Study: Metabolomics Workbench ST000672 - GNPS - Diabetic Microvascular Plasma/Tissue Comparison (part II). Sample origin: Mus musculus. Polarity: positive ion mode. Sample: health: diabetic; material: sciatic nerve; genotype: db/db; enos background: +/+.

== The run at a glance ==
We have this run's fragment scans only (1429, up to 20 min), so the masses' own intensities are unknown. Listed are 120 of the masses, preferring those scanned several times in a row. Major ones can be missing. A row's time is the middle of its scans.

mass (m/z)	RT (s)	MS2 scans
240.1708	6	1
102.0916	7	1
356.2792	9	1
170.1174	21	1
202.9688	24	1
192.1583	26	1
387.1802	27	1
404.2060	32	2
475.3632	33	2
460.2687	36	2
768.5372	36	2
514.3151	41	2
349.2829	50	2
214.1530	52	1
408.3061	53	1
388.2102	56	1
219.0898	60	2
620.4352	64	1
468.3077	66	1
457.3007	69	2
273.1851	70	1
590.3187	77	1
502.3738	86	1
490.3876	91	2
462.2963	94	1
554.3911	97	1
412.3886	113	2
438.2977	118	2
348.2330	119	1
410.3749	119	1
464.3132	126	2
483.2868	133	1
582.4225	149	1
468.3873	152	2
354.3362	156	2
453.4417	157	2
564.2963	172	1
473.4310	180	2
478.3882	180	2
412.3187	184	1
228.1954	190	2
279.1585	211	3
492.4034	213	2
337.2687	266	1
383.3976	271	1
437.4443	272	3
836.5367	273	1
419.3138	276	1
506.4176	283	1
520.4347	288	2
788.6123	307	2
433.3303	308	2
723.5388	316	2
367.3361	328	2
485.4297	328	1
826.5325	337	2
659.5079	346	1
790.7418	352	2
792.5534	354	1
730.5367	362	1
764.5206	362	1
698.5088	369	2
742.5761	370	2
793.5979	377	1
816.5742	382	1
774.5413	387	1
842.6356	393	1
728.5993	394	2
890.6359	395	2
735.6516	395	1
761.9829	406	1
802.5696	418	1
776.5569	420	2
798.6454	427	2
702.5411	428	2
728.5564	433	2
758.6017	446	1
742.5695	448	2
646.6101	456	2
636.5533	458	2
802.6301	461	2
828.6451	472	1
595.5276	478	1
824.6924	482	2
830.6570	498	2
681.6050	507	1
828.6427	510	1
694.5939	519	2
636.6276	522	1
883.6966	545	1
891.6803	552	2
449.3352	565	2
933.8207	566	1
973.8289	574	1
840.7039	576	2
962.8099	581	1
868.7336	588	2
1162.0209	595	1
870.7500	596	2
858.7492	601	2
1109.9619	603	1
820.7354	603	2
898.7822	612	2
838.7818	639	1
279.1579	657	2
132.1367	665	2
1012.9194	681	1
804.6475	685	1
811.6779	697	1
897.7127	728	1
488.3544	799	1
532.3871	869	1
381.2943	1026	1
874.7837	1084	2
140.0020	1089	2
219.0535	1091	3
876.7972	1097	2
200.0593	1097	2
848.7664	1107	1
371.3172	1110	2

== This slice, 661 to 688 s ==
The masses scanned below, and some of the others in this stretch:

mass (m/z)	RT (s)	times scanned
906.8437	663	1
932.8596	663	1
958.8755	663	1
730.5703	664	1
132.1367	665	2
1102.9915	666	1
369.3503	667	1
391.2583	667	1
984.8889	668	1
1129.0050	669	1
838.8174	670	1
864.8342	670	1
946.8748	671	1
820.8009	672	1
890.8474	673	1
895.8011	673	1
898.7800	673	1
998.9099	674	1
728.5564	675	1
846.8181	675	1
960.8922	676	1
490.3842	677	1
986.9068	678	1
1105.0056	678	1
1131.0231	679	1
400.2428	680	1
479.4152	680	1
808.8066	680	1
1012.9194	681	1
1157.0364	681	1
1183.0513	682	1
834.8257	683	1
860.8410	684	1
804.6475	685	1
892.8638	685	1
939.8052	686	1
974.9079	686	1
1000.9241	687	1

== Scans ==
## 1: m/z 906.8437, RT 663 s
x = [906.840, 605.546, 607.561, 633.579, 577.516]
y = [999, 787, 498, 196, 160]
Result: [M+NH4]+ of TG 54:1, C57H108O6 (rule-based lipid annotation).
Annotated peaks:
- 906.840 C57H112NO6+ precursor
- 633.579 C41H77O4+
- 605.546 C39H73O4+
- 577.516 C37H69O4+

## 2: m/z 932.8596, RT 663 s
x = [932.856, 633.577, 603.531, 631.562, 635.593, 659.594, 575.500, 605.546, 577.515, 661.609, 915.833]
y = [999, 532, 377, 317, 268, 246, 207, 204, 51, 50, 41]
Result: [M+NH4]+ of TG 56:2, C59H110O6 (rule-based lipid annotation).
Annotated peaks:
- 932.856 C59H114NO6+ precursor
- 915.833 C59H111O6+ loss of NH3
- 661.609 C43H81O4+
- 659.594 C43H79O4+
- 635.593 C41H79O4+
- 631.562 C41H75O4+
- 605.546 C39H73O4+
- 603.531 C39H71O4+
- 577.515 C37H69O4+
- 575.500 C37H67O4+

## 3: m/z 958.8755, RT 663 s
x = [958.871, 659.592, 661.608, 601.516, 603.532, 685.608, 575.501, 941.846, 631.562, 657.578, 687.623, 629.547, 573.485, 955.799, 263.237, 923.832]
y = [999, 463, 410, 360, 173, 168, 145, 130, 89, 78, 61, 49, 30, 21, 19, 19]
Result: [M+NH4]+ of TG 58:3, C61H112O6 (rule-based lipid annotation).
Annotated peaks:
- 958.871 C61H116NO6+ precursor
- 941.846 C61H113O6+ loss of NH3
- 685.608 C45H81O4+
- 661.608 C43H81O4+
- 657.578 C43H77O4+
- 631.562 C41H75O4+
- 629.547 C41H73O4+
- 603.532 C39H71O4+
- 601.516 C39H69O4+
- 575.501 C37H67O4+
- 573.485 C37H65O4+
- 263.237 C18H31O+

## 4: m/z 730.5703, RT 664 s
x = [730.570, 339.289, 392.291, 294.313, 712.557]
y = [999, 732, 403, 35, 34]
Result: Ion formula C41H81NO7P+; adduct and structure open. Class: Glycerophospholipids.
Annotated peaks:
- 730.570 C41H81NO7P+ precursor
- 392.291 C20H43NO4P+
- 339.289 C21H39O3+
- 294.313 C20H40N+

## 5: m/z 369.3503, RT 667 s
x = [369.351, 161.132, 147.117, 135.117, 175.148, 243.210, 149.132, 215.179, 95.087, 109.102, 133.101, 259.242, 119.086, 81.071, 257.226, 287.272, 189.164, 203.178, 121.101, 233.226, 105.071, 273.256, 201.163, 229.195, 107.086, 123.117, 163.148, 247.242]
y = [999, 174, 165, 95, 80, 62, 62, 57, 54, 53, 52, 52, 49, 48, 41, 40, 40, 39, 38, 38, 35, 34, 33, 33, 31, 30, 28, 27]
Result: Ion formula C27H45+; adduct and structure open. Class: Steroids and steroid derivatives.
Annotated peaks:
- 369.351 C27H45+ precursor
- 287.272 C21H35+ loss of C6H10
- 273.256 C20H33+ loss of C7H12
- 259.242 C19H31+
- 257.226 C19H29+
- 247.242 C18H31+
- 243.210 C18H27+
- 233.226 C17H29+
- 229.195 C17H25+
- 215.179 C16H23+
- 203.178 C15H23+
- 201.163 C15H21+
- 189.164 C14H21+
- 175.148 C13H19+
- 163.148 C12H19+
- 161.132 C12H17+
- 149.132 C11H17+
- 147.117 C11H15+
- 135.117 C10H15+
- 133.101 C10H13+
- 123.117 C9H15+
- 121.101 C9H13+
- 119.086 C9H11+
- 109.102 C8H13+
- 107.086 C8H11+
- 105.071 C8H9+

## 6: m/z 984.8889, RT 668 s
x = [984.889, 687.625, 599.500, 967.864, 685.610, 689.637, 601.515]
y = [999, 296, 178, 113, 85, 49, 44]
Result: Level 3: TG 60:4 | C63H114O6 | [M+NH4]+.
Annotated peaks:
- 984.889 C63H118NO6+ precursor
- 967.864 C63H115O6+ loss of NH3
- 687.625 C45H83O4+
- 685.610 C45H81O4+
- 601.515 C39H69O4+
- 599.500 C39H67O4+

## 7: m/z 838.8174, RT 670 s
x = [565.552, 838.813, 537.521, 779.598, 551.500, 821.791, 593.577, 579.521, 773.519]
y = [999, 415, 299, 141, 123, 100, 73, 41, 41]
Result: Best ion formula, uncertain: C53H108NO5+.
Annotated peaks:
- 838.813 C53H108NO5+ precursor
- 821.791 C53H105O5+ loss of NH3
- 565.552 C37H73O3+
- 537.521 C35H69O3+

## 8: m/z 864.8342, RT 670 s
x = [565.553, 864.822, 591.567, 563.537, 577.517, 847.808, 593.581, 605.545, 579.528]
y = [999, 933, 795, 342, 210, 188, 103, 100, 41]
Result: Best ion formula, uncertain: C55H110NO5+.
Annotated peaks:
- 847.808 C55H107O5+ loss of NH3
- 591.567 C39H75O3+
- 565.553 C37H73O3+
- 563.537 C37H71O3+

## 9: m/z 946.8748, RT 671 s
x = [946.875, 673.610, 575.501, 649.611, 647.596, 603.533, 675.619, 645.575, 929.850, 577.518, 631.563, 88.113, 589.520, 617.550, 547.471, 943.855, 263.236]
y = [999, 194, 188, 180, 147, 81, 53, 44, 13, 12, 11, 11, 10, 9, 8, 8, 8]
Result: Ion formula C60H116NO6+; adduct and structure open. Class: Glycerolipids.
Annotated peaks:
- 946.875 C60H116NO6+ precursor
- 929.850 C60H113O6+ loss of NH3
- 675.619 C43H81NO4+•
- 673.610 C44H81O4+
- 649.611 C42H81O4+
- 647.596 C42H79O4+
- 631.563 C41H75O4+
- 617.550 C40H73O4+
- 603.533 C39H71O4+
- 589.520 C38H69O4+
- 577.518 C37H69O4+
- 575.501 C37H67O4+
- 547.471 C35H63O4+
- 263.236 C18H31O+

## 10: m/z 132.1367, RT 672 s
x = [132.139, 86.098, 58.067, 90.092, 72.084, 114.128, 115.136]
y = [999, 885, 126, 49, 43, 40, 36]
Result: Best ion formula, uncertain: C7H18NO+. A better scan would help confirm this. Much of the strong signal is not assigned to this ion.

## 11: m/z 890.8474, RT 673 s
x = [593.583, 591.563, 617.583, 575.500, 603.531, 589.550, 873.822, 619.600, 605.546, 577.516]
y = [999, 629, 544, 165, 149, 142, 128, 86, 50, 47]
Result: Best ion formula, uncertain: C57H112NO5+.
Annotated peaks:
- 873.822 C57H109O5+ loss of NH3
- 619.600 C41H79O3+
- 617.583 C41H77O3+
- 605.546 C39H73O4+
- 593.583 C39H77O3+
- 577.516 C37H69O4+

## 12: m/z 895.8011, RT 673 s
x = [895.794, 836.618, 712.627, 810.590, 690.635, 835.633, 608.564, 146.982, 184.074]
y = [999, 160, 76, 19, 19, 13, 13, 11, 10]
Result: Ion formula C57H108NaO5+; adduct and structure open. This ion alone may not settle the call.

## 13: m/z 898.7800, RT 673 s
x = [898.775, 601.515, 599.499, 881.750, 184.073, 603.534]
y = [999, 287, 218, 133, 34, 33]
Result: Formula only (level 4): ion C57H104NO6+; adduct uncertain.
Annotated peaks:
- 898.775 C57H104NO6+ precursor
- 603.534 C39H71O4+
- 601.515 C39H69O4+
- 599.499 C39H67O4+

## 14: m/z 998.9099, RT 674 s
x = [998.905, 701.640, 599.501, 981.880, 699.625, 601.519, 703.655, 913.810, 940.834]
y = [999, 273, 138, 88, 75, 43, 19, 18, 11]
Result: Lipid: TG 61:4 (C64H116O6, [M+NH4]+).
Annotated peaks:
- 998.905 C64H120NO6+ precursor
- 981.880 C64H117O6+ loss of NH3
- 940.834 C60H110NO6+ loss of C4H10
- 703.655 C46H87O4+
- 701.640 C46H85O4+
- 699.625 C46H83O4+
- 601.519 C39H69O4+
- 599.501 C39H67O4+

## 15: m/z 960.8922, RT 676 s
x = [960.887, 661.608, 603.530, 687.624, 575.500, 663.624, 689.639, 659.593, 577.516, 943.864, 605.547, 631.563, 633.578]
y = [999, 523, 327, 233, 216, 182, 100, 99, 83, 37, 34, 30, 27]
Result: Lipid: TG 58:2 (C61H114O6, [M+NH4]+). Only the total of carbons and double bonds is known.
Annotated peaks:
- 960.887 C61H118NO6+ precursor
- 943.864 C61H115O6+ loss of NH3
- 689.639 C45H85O4+
- 687.624 C45H83O4+
- 663.624 C43H83O4+
- 659.593 C43H79O4+
- 633.578 C41H77O4+
- 631.563 C41H75O4+
- 605.547 C39H73O4+
- 603.530 C39H71O4+
- 577.516 C37H69O4+
- 575.500 C37H67O4+

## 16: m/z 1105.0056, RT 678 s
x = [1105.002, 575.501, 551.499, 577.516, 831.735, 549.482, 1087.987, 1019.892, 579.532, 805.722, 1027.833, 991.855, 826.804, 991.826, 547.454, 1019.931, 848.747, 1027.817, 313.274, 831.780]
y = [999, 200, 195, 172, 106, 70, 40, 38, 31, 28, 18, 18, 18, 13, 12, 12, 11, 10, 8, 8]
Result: Ion formula C69H134NO8+; adduct and structure open.

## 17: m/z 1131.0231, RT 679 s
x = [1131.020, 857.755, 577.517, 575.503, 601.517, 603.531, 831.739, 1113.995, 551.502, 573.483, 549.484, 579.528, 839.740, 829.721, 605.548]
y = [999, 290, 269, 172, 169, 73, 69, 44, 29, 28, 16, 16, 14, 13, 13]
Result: C71H136NO8+; most likely C71H132O8 as [M+NH4]+. No structure assigned.

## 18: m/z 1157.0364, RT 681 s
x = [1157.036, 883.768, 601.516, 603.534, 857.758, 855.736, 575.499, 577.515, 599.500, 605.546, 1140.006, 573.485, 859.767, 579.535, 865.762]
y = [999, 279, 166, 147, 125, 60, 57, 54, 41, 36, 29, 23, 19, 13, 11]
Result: Ion formula C73H138NO8+; adduct and structure open.

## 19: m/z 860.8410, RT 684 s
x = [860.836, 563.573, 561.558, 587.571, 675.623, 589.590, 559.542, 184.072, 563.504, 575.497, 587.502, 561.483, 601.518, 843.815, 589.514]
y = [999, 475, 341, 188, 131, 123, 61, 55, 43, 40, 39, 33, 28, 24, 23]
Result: Best ion formula, uncertain: C56H110NO4+.
Annotated peaks:
- 860.836 C56H110NO4+ precursor
- 843.815 C56H107O4+ loss of NH3
- 589.590 C40H77O2+
- 563.573 C38H75O2+
- 563.504 C36H67O4+
- 561.558 C38H73O2+
- 559.542 C38H71O2+

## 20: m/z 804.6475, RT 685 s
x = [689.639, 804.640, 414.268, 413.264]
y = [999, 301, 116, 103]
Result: Best ion formula, uncertain: C45H91NO8P+.

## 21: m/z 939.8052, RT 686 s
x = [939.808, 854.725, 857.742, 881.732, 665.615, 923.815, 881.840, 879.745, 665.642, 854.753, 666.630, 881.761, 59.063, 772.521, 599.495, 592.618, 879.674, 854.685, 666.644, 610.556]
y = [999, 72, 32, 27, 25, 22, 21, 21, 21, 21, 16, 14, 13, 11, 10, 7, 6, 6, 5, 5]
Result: Best ion formula, uncertain: C59H112KO5+. This ion alone may not settle the call.

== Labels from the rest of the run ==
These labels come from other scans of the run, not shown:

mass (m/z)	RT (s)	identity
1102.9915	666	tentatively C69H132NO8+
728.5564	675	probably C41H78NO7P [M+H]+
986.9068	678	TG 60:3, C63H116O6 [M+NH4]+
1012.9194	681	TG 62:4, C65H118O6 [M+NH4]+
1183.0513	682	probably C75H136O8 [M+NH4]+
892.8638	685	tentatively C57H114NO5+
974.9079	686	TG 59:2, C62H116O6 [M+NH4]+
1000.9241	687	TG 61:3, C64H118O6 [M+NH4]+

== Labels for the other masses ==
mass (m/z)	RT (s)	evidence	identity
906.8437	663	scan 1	TG 54:1, C57H108O6 [M+NH4]+
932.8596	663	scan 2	TG 56:2, C59H110O6 [M+NH4]+
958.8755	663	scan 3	TG 58:3, C61H112O6 [M+NH4]+
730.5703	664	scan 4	C41H81NO7P+
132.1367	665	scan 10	tentatively C7H18NO+ (the spectrum may be mixed)
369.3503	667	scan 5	C27H45+
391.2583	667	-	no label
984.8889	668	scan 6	TG 60:4, C63H114O6 [M+NH4]+
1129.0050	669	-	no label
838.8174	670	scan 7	tentatively C53H108NO5+
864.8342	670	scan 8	tentatively C55H110NO5+
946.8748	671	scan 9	C60H116NO6+
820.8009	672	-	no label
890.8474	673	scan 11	tentatively C57H112NO5+
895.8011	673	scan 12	probably C57H108NaO5+
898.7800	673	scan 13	C57H104NO6+
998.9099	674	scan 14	TG 61:4, C64H116O6 [M+NH4]+
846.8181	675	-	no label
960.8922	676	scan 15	TG 58:2, C61H114O6 [M+NH4]+
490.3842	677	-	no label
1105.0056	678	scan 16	probably C69H134NO8+
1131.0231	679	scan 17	probably C71H132O8 [M+NH4]+
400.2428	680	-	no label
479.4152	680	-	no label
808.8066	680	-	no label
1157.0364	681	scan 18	probably C73H138NO8+
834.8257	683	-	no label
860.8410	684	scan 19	tentatively C56H110NO4+
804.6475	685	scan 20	tentatively C45H91NO8P+
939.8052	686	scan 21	tentatively C59H112KO5+